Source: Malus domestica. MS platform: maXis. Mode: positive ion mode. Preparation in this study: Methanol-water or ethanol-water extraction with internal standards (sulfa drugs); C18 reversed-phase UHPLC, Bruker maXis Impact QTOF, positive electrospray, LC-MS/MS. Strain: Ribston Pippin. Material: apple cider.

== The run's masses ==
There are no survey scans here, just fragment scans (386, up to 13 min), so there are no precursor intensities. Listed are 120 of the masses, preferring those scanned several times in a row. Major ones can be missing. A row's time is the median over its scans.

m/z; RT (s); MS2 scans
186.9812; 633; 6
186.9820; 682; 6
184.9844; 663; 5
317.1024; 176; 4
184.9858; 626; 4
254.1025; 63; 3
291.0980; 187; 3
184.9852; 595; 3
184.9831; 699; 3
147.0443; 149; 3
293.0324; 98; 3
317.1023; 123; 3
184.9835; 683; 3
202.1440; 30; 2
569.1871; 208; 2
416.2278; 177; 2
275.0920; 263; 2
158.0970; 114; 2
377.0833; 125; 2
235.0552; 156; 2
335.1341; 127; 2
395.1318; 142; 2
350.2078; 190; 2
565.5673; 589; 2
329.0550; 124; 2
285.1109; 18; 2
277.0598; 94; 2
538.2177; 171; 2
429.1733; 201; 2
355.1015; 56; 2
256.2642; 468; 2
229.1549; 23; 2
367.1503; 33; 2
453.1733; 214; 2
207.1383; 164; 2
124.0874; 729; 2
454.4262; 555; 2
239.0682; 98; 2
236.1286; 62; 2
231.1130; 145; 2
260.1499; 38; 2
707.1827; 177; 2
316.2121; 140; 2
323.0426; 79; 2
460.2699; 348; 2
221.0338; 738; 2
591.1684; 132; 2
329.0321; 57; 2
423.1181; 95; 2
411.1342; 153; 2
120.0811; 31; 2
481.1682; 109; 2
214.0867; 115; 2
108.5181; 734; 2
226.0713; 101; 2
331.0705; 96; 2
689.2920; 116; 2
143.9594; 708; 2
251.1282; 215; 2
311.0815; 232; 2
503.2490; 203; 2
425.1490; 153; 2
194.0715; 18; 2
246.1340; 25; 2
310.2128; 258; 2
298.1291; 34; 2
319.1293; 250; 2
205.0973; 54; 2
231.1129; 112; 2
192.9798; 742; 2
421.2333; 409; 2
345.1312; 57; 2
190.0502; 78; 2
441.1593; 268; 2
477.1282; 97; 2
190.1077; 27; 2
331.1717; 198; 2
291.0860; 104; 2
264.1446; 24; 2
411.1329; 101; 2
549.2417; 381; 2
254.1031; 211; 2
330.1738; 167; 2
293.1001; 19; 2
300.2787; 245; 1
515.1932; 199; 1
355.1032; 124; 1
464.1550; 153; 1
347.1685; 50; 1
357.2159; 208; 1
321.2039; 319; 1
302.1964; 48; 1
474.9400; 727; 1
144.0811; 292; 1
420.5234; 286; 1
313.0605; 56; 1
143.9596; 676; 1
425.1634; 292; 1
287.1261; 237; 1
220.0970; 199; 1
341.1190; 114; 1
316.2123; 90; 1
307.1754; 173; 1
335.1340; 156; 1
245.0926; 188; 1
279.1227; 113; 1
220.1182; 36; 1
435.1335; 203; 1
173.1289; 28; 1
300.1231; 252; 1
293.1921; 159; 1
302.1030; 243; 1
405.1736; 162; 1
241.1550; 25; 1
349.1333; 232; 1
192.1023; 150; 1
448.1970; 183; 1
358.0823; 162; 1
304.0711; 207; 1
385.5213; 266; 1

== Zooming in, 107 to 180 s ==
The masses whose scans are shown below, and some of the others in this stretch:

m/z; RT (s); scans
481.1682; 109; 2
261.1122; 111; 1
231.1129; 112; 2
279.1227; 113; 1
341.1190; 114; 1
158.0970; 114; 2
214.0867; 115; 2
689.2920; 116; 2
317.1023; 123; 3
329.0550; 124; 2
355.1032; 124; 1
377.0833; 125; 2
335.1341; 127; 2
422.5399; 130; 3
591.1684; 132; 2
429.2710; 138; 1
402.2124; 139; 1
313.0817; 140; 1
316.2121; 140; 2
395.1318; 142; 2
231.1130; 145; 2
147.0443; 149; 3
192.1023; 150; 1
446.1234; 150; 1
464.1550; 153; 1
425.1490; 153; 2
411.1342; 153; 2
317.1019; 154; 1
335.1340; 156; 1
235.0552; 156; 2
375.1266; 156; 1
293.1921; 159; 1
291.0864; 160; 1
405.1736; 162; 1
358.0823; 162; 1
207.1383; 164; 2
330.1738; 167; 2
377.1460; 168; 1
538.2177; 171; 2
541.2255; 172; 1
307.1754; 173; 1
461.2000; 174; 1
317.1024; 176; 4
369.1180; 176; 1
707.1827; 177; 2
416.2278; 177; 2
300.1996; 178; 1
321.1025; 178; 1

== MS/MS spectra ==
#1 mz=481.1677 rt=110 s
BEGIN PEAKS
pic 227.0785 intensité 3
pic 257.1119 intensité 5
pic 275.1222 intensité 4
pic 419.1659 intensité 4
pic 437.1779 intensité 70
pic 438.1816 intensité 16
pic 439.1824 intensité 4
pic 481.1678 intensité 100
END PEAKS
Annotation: Tentative composition C21H30NaO11+. A better scan would help confirm this.
Peak formulas, by exact mass: 437.1779 C20H30NaO9+ loss of CO2 | 481.1678 C21H30NaO11+ (precursor)

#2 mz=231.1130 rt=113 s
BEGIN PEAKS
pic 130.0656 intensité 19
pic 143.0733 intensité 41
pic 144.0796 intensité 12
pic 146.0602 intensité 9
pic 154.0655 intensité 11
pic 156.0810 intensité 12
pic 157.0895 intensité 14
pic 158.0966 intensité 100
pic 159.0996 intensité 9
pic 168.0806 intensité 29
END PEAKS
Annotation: [M+H]+ of Tetrahydroharman-3-carboxylic acid (C13H14N2O2); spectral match. CC1NC(C(=O)O)Cc2c1[nH]c1ccccc21.
Peak formulas, by exact mass: 130.0656 C9H8N+ indolylmethyl (quinolinium) | 143.0733 C10H9N+• | 146.0602 C9H8NO+ loss of C4H7NO | 154.0655 C11H8N+ loss of C2H7NO2 | 156.0810 C11H10N+ loss of C2H5NO2 | 157.0895 C11H11N+• | 158.0966 C11H12N+ loss of C2H3NO2 | 168.0806 C12H10N+ loss of CH5NO2

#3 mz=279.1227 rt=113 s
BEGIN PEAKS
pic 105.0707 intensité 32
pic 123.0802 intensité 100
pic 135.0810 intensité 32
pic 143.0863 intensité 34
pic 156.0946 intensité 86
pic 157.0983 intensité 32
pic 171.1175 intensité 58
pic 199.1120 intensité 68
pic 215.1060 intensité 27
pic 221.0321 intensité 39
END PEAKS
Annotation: Likely formula C15H18O5 ([M+H]+, ion C15H19O5+).
Peak formulas, by exact mass: 105.0707 C8H9+ | 123.0802 C8H11O+ | 135.0810 C9H11O+ | 143.0863 C11H11+ | 156.0946 C12H12+• | 171.1175 C13H15+ | 199.1120 C14H15O+ loss of CH4O4

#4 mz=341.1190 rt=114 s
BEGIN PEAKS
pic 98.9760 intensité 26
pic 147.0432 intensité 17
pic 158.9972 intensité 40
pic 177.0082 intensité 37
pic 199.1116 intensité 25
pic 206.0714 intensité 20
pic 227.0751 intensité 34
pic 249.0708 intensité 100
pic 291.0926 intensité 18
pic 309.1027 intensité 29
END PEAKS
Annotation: Likely calcium adduct ion: CaC17H21N2O3+.

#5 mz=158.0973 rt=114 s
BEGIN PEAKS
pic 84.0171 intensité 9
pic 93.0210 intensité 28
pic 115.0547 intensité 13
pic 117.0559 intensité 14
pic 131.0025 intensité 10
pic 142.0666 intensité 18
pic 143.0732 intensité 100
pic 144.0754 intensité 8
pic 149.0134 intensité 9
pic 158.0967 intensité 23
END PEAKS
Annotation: Likely formula C11H11N ([M+H]+, ion C11H12N+). A better scan would help confirm this.
Peak formulas, by exact mass: 115.0547 C9H7+ loss of C2H5N | 143.0732 C10H9N+• | 158.0967 C11H12N+ (precursor)

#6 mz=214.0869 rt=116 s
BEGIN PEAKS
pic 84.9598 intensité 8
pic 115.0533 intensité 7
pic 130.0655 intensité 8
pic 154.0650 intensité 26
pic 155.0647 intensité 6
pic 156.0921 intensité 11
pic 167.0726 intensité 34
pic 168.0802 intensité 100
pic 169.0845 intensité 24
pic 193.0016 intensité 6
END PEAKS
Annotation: Appears at about the same time as scan 2, and the two masses fit one molecule, C13H14N2O2, as [M+H]+ there and [M+H-NH3]+ here. So this ion is probably C13H12NO2+.

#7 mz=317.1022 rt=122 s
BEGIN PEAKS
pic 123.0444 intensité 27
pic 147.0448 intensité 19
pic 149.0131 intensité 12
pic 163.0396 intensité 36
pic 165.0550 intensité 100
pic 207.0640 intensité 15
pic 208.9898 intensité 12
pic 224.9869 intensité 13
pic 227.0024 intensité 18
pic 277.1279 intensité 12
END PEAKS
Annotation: Likely formula C17H16O6 ([M+H]+, ion C17H17O6+).
Peak formulas, by exact mass: 123.0444 C7H7O2+ | 147.0448 C9H7O2+ | 163.0396 C9H7O3+ | 165.0550 C9H9O3+

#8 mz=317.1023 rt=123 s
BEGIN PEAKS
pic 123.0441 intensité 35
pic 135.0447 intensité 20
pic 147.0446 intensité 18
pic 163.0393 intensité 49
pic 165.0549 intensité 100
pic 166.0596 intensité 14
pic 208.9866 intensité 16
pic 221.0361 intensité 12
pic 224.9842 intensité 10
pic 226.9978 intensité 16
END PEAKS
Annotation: Likely formula C17H16O6 ([M+H]+, ion C17H17O6+).
Peak formulas, by exact mass: 123.0441 C7H7O2+ | 135.0447 C8H7O2+ | 147.0446 C9H7O2+ | 163.0393 C9H7O3+ | 165.0549 C9H9O3+

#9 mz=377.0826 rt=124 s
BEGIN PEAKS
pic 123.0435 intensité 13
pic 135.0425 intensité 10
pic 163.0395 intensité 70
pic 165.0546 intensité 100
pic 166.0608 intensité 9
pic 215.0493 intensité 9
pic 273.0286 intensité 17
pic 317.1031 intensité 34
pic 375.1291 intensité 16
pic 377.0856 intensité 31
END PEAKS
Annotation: Tentatively Chlorogenic Acid, O=C(C=Cc1ccc(O)c(O)c1)OC1CC(O)(C(=O)O)CC(O)C1O (C16H18O9, [M+Na]+).
Peak formulas, by exact mass: 123.0435 C7H7O2+ | 135.0425 C6H8NaO2+ | 163.0395 C9H7O3+ | 165.0546 C9H9O3+ | 377.0856 C16H18NaO9+ (precursor)
Ranked candidates for C16H18O9 [M+Na]+: 0.66 Chlorogenic Acid, O=C(C=Cc1ccc(O)c(O)c1)OC1CC(O)(C(=O)O)CC(O)C1O | 0.15 Cryptochlorogenic acid, O=C(C=Cc1ccc(O)c(O)c1)OC1C(O)CC(O)(C(=O)O)CC1O | 0.03 1-Caffeoylquinic acid, O=C(C=Cc1ccc(O)c(O)c1)OC1(C(=O)O)CC(O)C(O)C(O)C1 | 0.16 something else

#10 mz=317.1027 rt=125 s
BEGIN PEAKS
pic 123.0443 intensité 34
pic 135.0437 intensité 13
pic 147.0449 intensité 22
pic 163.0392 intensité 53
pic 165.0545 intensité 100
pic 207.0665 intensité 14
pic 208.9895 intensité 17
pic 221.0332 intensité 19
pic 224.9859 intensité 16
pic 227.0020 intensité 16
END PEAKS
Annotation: Likely formula C17H16O6 ([M+H]+, ion C17H17O6+).
Peak formulas, by exact mass: 123.0443 C7H7O2+ | 135.0437 C8H7O2+ | 147.0449 C9H7O2+ | 163.0392 C9H7O3+ | 165.0545 C9H9O3+ | 207.0665 C11H11O4+

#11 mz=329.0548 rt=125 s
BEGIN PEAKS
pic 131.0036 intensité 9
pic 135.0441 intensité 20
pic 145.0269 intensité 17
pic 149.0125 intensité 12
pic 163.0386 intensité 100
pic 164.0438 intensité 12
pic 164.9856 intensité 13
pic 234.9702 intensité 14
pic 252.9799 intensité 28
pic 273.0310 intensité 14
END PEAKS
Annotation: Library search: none. Ranked ion formulas (unconfirmed): C11H13N4O6S+ 0.13.

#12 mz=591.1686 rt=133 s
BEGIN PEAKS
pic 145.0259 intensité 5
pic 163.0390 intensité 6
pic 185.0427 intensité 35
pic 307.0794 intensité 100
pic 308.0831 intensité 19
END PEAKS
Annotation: The ion is C26H32NaO14+.
Peak formulas, by exact mass: 145.0259 C7H6NaO2+ | 163.0390 C9H7O3+ | 185.0427 C6H10NaO5+ | 307.0794 C13H16NaO7+

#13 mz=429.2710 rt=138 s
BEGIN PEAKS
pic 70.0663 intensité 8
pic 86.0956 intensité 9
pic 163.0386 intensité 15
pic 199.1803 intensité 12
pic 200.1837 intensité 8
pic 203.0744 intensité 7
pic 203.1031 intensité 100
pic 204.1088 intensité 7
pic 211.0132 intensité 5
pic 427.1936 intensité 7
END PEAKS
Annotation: Likely formula C20H36N4O6 ([M+H]+, ion C20H37N4O6+).
Peak formulas, by exact mass: 163.0386 C9H7O3+ | 199.1803 C11H23N2O+ | 203.1031 C8H15N2O4+

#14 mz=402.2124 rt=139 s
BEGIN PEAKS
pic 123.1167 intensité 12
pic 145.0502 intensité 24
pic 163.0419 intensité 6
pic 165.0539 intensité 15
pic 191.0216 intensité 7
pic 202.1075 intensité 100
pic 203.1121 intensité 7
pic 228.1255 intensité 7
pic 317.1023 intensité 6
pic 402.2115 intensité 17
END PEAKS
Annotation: Likely formula C19H31NO8 ([M+H]+, ion C19H32NO8+).
Peak formulas, by exact mass: 123.1167 C9H15+ | 145.0502 C6H9O4+ | 202.1075 C9H16NO4+ | 402.2115 C19H32NO8+ (precursor)
Ranked candidates for C19H31NO8 [M+H]+: 0.22 CC1(C)CC(OC(=O)CCC(=O)O)CC(C)(C)N1CCOC(=O)CCC(=O)O (in silico) | 0.78 something else

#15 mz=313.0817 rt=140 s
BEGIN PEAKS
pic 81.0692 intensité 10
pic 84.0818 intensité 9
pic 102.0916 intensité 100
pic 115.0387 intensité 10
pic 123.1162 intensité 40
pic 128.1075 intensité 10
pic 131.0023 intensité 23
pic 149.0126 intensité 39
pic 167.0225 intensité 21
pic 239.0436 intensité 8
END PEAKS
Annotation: Likely metal adduct ion. A better scan would help confirm this.

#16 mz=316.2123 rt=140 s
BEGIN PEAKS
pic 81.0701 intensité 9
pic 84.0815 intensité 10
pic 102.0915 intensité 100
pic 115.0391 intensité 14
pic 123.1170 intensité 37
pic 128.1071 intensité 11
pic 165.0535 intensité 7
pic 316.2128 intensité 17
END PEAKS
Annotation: Likely formula C16H29NO5 ([M+H]+, ion C16H30NO5+). Class: Fatty Acyls.
Peak formulas, by exact mass: 81.0701 C6H9+ | 84.0815 C5H10N+ | 102.0915 C5H12NO+ | 115.0391 C5H7O3+ | 123.1170 C9H15+ | 128.1071 C7H14NO+ | 316.2128 C16H30NO5+ (precursor)
Ranked candidates for C16H29NO5 [M+H]+: 0.11 COC(=O)CCC(=O)OCCN1C(C)(C)CC(O)CC1(C)C | 0.03 CC1(C)CC(OC(=O)CCCC(=O)O)CC(C)(C)N1CCO (in silico) | 0.03 COC(=O)CCC(=O)OC1CC(C)(C)N(CCO)C(C)(C)C1 (in silico) | 0.83 something else

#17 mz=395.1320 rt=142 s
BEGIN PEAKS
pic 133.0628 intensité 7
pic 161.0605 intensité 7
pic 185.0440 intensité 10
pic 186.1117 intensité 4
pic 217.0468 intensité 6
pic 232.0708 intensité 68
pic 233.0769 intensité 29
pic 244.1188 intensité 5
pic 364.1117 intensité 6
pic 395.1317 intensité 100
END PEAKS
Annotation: [M+Na]+ of Syringin (C17H24O9); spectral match. OC1C(CO)OC(Oc2c(OC)cc(C=CCO)cc2OC)C(O)C1O Regioisomers cannot be ruled out by MS2.
Peak formulas, by exact mass: 185.0440 C8H9O5+ | 217.0468 C10H10NaO4+ | 232.0708 C11H13NaO4+• | 395.1317 C17H24NaO9+ (precursor)

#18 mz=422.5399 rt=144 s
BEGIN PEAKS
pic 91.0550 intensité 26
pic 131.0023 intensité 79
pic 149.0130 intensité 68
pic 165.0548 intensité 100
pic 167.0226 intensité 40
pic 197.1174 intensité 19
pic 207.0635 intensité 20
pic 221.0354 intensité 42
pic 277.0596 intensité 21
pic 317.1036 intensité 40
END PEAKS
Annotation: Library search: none. Formula: undetermined. Fragments with one fitting formula: 91.0550 C7H7+. Often a marker: 91.0550 (benzyl or tropylium); isomers are possible.

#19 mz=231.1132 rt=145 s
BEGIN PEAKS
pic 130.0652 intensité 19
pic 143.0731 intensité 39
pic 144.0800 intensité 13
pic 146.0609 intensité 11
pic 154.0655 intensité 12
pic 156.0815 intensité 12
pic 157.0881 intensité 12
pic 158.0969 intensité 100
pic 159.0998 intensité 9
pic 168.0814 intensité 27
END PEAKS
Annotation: [M+H]+, C13H14N2O2, CC1NC(C(=O)O)Cc2c1[nH]c1ccccc21, Tetrahydroharman-3-carboxylic acid [level 2] Isomers are not excluded.
Peak formulas, by exact mass: 130.0652 C9H8N+ indolylmethyl (quinolinium) | 143.0731 C10H9N+• | 146.0609 C9H8NO+ loss of C4H7NO | 154.0655 C11H8N+ loss of C2H7NO2 | 156.0815 C11H10N+ loss of C2H5NO2 | 157.0881 C11H11N+• | 158.0969 C11H12N+ loss of C2H3NO2 | 168.0814 C12H10N+ loss of CH5NO2

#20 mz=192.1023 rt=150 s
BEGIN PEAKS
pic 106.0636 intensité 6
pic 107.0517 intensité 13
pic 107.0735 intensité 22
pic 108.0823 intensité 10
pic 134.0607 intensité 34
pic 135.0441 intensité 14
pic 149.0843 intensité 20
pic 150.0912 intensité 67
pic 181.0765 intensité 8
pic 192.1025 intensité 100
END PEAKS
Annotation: The ion is C11H14NO2+. Class: Pyridines and derivatives.
Peak formulas, by exact mass: 107.0735 C7H9N+• | 134.0607 C8H8NO+ loss of C3H6O | 135.0441 C8H7O2+ loss of C3H7N | 149.0843 C9H11NO+• | 150.0912 C9H12NO+ loss of C2H2O | 192.1025 C11H14NO2+ (precursor)

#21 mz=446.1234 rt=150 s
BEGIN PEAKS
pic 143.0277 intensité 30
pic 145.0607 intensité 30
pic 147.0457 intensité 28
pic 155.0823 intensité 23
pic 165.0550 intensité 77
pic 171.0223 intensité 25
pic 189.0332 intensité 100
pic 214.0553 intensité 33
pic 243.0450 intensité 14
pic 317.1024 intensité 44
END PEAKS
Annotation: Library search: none. Formula: undetermined. Losses from the precursor: C8H13NO5 to 243.0450. Fragments with one fitting formula: 155.0823 C7H11N2O2+, 145.0607 C5H9N2O3+.

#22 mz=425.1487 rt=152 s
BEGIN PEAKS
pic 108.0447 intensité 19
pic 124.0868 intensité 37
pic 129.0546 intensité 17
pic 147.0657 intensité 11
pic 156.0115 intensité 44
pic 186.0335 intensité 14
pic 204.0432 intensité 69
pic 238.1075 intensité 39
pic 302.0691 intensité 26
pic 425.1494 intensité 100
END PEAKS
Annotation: Likely formula C18H24N4O6S ([M+H]+, ion C18H25N4O6S+). Class: Benzene and substituted derivatives.
Peak formulas, by exact mass: 108.0447 C6H6NO+ | 124.0868 C6H10N3+ | 129.0546 C6H9O3+ | 147.0657 C6H11O4+ | 156.0115 C6H6NO2S+ | 238.1075 C12H16NO4+ | 302.0691 C12H16NO6S+ | 425.1494 C18H25N4O6S+ (precursor)
Ranked candidates for C18H24N4O6S [M+H]+: 0.22 Cc1cc(C)nc(NS(=O)(=O)c2ccc(NC3OC(C)C(O)C(O)C3O)cc2)n1 (in silico) | 0.78 something else

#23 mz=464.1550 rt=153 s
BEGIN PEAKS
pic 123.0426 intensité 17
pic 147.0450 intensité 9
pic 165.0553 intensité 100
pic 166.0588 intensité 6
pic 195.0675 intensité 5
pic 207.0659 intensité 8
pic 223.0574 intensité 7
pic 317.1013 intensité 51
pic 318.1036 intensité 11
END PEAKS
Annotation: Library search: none. Formula: undetermined.

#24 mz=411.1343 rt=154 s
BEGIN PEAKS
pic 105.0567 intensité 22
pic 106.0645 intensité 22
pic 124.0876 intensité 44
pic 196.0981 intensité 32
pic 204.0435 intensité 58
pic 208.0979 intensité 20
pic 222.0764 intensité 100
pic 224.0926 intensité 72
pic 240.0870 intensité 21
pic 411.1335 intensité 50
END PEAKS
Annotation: Likely formula C17H22N4O6S ([M+H]+, ion C17H23N4O6S+).
Peak formulas, by exact mass: 105.0567 C7H7N+• | 106.0645 C7H8N+ | 124.0876 C6H10N3+ | 196.0981 C10H14NO3+ | 208.0979 C11H14NO3+ | 222.0764 C11H12NO4+ | 224.0926 C11H14NO4+ | 240.0870 C11H14NO5+ | 411.1335 C17H23N4O6S+ (precursor)
Ranked candidates for C17H22N4O6S [M+H]+: 0.11 Cc1cc(C)nc(NS(=O)(=O)c2ccc(NCC(=O)C(O)C(O)CO)cc2)n1 (in silico) | 0.89 something else

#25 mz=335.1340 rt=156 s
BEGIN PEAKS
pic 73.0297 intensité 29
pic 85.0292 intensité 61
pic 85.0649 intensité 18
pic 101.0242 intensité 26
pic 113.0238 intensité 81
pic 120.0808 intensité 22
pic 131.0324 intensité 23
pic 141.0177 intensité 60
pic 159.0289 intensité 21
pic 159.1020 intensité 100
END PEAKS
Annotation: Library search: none. Formula: undetermined. Losses from the precursor: C6H8O6 to 159.1020. Fragments with one fitting formula: 159.1020 C8H15O3+, 120.0808 C8H10N+, 113.0238 C5H5O3+, 101.0242 C4H5O3+, 85.0649 C5H9O+, 85.0292 C4H5O2+. Often a marker: 120.0808 (phenylalanine immonium); isomers are possible.

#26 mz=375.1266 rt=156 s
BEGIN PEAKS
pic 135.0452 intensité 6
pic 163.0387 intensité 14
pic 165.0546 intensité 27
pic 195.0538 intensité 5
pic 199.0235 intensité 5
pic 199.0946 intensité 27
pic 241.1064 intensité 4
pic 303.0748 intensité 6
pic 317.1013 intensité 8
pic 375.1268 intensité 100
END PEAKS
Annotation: Likely formula C14H24O10 ([M+Na]+, ion C14H24NaO10+).
Peak formulas, by exact mass: 135.0452 C8H7O2+ | 163.0387 C9H7O3+ | 165.0546 C9H9O3+ | 199.0235 C8H7O6+ | 199.0946 C8H16NaO4+ | 375.1268 C14H24NaO10+ (precursor)

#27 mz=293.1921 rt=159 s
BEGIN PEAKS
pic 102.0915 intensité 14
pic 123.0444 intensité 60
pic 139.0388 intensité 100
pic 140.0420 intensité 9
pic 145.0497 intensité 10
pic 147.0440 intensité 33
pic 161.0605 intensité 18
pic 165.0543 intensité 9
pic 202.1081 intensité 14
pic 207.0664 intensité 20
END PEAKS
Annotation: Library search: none. Formula: undetermined.

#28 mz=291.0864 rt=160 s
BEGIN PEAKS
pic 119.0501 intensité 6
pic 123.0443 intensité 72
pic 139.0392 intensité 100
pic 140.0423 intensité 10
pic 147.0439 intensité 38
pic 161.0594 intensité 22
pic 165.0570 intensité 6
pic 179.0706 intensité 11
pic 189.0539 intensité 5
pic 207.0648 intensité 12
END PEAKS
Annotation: Neutral formula C15H14O6 ([M+H]+); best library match epicatechin, SMILES Oc1cc(O)c2c(c1)OC(c1ccc(O)c(O)c1)C(O)C2. The spectrum does not separate it from 3`,4,4`,5,7-Pentahydroxyflavan (Oc1cc(O)c2c(c1)OC(c1ccc(O)c(O)c1)CC2O).
Peak formulas, by exact mass: 119.0501 C8H7O+ | 123.0443 C7H7O2+ | 139.0392 C7H7O3+ | 147.0439 C9H7O2+ | 161.0594 C10H9O2+ | 179.0706 C10H11O3+ | 207.0648 C11H11O4+ loss of C4H4O2

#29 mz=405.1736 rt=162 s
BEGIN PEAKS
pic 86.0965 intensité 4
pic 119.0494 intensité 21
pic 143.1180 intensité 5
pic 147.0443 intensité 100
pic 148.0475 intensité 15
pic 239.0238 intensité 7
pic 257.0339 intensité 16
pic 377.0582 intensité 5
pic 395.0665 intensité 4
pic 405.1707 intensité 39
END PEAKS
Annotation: Tentative composition C16H30NaO10+.
Peak formulas, by exact mass: 119.0494 C8H7O+ | 147.0443 C9H7O2+ | 405.1707 C16H30NaO10+ (precursor)

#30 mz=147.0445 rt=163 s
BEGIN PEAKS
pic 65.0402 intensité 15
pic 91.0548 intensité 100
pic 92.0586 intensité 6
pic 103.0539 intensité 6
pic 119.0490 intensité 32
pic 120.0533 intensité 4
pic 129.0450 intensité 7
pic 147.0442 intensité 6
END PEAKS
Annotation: The ion is C9H7O2+.
Peak formulas, by exact mass: 91.0548 C7H7+ loss of C2O2 | 103.0539 C8H7+ loss of CO2 | 119.0490 C8H7O+ loss of CO | 147.0442 C9H7O2+ (precursor)

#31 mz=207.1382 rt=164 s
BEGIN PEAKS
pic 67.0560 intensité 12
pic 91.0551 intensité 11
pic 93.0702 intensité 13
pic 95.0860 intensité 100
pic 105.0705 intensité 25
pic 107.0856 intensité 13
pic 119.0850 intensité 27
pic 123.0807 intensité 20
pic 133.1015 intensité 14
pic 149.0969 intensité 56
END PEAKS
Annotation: Likely formula C13H18O2 ([M+H]+, ion C13H19O2+).
Peak formulas, by exact mass: 91.0551 C7H7+ | 93.0702 C7H9+ | 95.0860 C7H11+ | 105.0705 C8H9+ | 107.0856 C8H11+ | 119.0850 C9H11+ loss of C4H8O2 | 123.0807 C8H11O+ loss of C5H8O | 133.1015 C10H13+ loss of C3H6O2 | 149.0969 C10H13O+ loss of C3H6O
Ranked candidates for C13H18O2 [M+H]+: 0.06 4-Oxo-b-ionone, CC(=O)C=CC1=C(C)C(=O)CCC1(C)C | 0.04 3,5,5-trimethyl-4-[(E)-3-oxobut-1-enyl]cyclohex-3-en-1-one, CC(=O)C=CC1=C(C)CC(=O)CC1(C)C | 0.90 something else

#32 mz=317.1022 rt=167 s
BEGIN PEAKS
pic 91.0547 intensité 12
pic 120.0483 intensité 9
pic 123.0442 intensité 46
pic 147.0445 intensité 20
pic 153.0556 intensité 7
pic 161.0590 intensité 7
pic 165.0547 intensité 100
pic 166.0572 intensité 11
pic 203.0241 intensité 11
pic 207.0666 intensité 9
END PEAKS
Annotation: Likely formula C17H16O6 ([M+H]+, ion C17H17O6+).
Peak formulas, by exact mass: 91.0547 C7H7+ | 123.0442 C7H7O2+ | 147.0445 C9H7O2+ | 153.0556 C8H9O3+ | 165.0547 C9H9O3+ | 207.0666 C11H11O4+

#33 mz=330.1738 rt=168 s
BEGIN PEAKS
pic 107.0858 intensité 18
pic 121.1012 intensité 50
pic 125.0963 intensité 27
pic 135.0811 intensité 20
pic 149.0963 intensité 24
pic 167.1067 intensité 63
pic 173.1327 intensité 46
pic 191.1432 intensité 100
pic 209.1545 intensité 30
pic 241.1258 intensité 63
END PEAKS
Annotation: The ion is C16H28NO4S+.
Peak formulas, by exact mass: 107.0858 C8H11+ | 121.1012 C9H13+ | 125.0963 C8H13O+ | 135.0811 C9H11O+ | 149.0963 C10H13O+ | 167.1067 C10H15O2+ | 173.1327 C13H17+ | 191.1432 C13H19O+ | 209.1545 C13H21O2+ | 241.1258 C13H21O2S+ loss of C3H7NO2

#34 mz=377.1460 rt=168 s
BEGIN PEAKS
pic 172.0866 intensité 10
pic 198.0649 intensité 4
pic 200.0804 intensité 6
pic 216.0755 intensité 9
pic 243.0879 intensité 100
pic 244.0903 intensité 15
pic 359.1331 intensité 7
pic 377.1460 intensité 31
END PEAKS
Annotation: [M+H]+ of C17H20N4O6. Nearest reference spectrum Riboflavin, Cc1cc2nc3c(=O)[nH]c(=O)nc-3n(CC(O)C(O)C(O)CO)c2cc1C; the fit is partial, so an isomer is as likely.
Peak formulas, by exact mass: 172.0866 C10H10N3+ | 377.1460 C17H21N4O6+ (precursor)

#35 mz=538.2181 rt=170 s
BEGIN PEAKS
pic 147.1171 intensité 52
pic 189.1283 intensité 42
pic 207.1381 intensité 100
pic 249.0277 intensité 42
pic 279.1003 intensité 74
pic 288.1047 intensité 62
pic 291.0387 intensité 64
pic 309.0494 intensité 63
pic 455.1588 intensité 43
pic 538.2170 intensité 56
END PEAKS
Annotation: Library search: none. Formula: undetermined. Fragments with one fitting formula: 147.1171 C11H15+.

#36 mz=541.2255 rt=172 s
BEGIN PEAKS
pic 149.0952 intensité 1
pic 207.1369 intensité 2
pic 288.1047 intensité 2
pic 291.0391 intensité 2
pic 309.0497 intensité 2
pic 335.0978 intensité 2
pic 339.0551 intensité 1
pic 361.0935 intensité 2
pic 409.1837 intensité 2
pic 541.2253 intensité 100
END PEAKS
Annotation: Tentative composition C24H38NaO12+. A better scan would help confirm this.

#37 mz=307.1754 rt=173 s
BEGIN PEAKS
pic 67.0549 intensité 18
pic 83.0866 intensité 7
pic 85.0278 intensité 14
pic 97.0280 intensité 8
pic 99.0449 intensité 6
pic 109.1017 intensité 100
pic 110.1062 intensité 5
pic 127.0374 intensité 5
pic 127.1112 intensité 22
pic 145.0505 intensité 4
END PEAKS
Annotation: The ion is C14H27O7+.
Peak formulas, by exact mass: 67.0549 C5H7+ | 83.0866 C6H11+ | 85.0278 C4H5O2+ | 97.0280 C5H5O2+ | 99.0449 C5H7O2+ | 109.1017 C8H13+ | 127.1112 C8H15O+ | 145.0505 C6H9O4+

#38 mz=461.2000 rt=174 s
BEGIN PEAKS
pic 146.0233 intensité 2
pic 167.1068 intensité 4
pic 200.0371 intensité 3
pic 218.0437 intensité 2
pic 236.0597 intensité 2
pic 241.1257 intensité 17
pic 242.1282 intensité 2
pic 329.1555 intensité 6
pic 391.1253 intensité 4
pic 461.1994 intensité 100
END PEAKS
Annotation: The ion is C19H34NaO11+. Another ion of the same compound would help confirm this.

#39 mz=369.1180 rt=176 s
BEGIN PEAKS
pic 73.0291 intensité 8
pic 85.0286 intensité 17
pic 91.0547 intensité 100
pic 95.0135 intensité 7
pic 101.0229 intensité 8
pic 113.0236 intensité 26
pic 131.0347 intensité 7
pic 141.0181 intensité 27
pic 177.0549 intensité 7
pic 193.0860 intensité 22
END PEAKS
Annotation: The ion is C17H21O9+. Class: Organooxygen compounds.
Peak formulas, by exact mass: 73.0291 C3H5O2+ | 85.0286 C4H5O2+ | 91.0547 C7H7+ | 95.0135 C5H3O2+ | 101.0229 C4H5O3+ | 113.0236 C5H5O3+ | 131.0347 C5H7O4+ | 141.0181 C6H5O4+ | 177.0549 C10H9O3+ | 193.0860 C11H13O3+

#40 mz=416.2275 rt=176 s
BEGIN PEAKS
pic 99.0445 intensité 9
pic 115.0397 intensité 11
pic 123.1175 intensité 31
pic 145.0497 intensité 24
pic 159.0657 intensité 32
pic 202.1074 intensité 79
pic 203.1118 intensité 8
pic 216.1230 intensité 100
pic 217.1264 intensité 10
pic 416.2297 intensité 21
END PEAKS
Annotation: Likely formula C20H33NO8 ([M+H]+, ion C20H34NO8+).
Peak formulas, by exact mass: 99.0445 C5H7O2+ | 115.0397 C5H7O3+ | 123.1175 C9H15+ | 145.0497 C6H9O4+ | 159.0657 C7H11O4+ | 202.1074 C9H16NO4+ | 216.1230 C10H18NO4+ | 416.2297 C20H34NO8+ (precursor)
Ranked candidates for C20H33NO8 [M+H]+: 0.17 COC(=O)CCC(=O)OCCN1C(C)(C)CC(OC(=O)CCC(=O)O)CC1(C)C (in silico) | 0.83 something else

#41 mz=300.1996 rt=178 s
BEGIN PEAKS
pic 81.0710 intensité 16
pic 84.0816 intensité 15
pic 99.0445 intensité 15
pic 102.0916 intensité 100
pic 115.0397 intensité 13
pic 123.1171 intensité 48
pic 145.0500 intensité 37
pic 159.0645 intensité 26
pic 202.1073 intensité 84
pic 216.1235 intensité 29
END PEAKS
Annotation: Likely magnesium adduct ion: MgC12H31NO4Na+.

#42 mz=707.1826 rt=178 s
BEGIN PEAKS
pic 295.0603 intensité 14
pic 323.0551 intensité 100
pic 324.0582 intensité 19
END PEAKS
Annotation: Tentative composition C32H35O18+.
Peak formulas, by exact mass: 295.0603 C17H11O5+ | 323.0551 C18H11O6+

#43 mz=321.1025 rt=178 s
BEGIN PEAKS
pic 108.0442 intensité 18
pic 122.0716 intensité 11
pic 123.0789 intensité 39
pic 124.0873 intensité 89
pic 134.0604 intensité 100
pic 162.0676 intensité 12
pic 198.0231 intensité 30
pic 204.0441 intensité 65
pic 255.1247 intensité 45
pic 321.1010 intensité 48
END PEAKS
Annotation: Tentative: N4-Acetylsulfamethazine (C14H16N4O3S, [M+H]+), CC(=O)Nc1ccc(S(=O)(=O)Nc2nc(C)cc(C)n2)cc1, or a close isomer.
Peak formulas, by exact mass: 122.0716 C6H8N3+ | 123.0789 C6H9N3+• | 124.0873 C6H10N3+ | 134.0604 C8H8NO+ | 198.0231 C8H8NO3S+ | 204.0441 C6H10N3O3S+ | 255.1247 C14H15N4O+ loss of H2O2S | 321.1010 C14H17N4O3S+ (precursor)

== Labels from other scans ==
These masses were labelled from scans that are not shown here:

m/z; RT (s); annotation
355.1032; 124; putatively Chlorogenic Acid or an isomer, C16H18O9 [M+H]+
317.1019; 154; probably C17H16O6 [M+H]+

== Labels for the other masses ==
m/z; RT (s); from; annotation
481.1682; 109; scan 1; tentatively C21H30NaO11+
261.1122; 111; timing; probably [M+H-H2O]+ of the molecule that gives 279.1227 (C15H18O5)
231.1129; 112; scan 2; putatively Tetrahydroharman-3-carboxylic acid, C13H14N2O2 [M+H]+
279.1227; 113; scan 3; probably C15H18O5 [M+H]+
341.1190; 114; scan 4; probably a calcium adduct ion
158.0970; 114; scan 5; probably C11H11N [M+H]+
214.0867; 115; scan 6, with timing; probably [M+H-NH3]+ of the molecule that gives 231.1129 (putatively Tetrahydroharman-3-carboxylic acid)
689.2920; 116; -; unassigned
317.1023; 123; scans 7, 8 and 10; probably C17H16O6 [M+H]+
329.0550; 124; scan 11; unassigned
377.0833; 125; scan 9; tentatively Chlorogenic Acid, C16H18O9 [M+Na]+
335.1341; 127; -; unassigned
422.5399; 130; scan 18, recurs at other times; unassigned (perhaps background, or a peak's tail)
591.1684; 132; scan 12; C26H32NaO14+
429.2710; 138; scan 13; probably C20H36N4O6 [M+H]+
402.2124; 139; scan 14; probably C19H31NO8 [M+H]+
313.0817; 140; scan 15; probably a metal adduct ion
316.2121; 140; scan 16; probably C16H29NO5 [M+H]+
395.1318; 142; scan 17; putatively Syringin or an isomer, C17H24O9 [M+Na]+
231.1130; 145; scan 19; putatively Tetrahydroharman-3-carboxylic acid, C13H14N2O2 [M+H]+
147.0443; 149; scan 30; C9H7O2+
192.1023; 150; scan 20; C11H14NO2+
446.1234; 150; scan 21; unassigned
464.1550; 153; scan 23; unassigned
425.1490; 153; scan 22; probably C18H24N4O6S [M+H]+
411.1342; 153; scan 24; probably C17H22N4O6S [M+H]+
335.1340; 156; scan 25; unassigned
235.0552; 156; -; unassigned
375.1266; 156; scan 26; probably C14H24O10 [M+Na]+
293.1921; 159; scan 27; unassigned
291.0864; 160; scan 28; putatively epicatechin or an isomer, C15H14O6 [M+H]+
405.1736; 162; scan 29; tentatively C16H30NaO10+
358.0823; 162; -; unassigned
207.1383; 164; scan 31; probably C13H18O2 [M+H]+
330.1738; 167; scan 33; C16H28NO4S+
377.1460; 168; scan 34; tentatively Riboflavin or an isomer, C17H20N4O6 [M+H]+
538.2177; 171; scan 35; unassigned
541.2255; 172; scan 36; tentatively C24H38NaO12+
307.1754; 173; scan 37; C14H27O7+
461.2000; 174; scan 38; probably C19H34NaO11+
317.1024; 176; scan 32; probably C17H16O6 [M+H]+
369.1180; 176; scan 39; C17H21O9+
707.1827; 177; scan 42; tentatively C32H35O18+
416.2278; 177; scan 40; probably C20H33NO8 [M+H]+
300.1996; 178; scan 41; probably a magnesium adduct ion
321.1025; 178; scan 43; tentatively N4-Acetylsulfamethazine or an isomer, C14H16N4O3S [M+H]+

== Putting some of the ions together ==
- At 112 s, 2 masses probably come from one molecule, putatively Tetrahydroharman-3-carboxylic acid (C13H14N2O2): 231.1129 [M+H]+ and 214.0867 [M+H-NH3]+.
- At 113 s, 2 masses probably come from one molecule, C15H18O5: 279.1227 [M+H]+ and 261.1122 [M+H-H2O]+.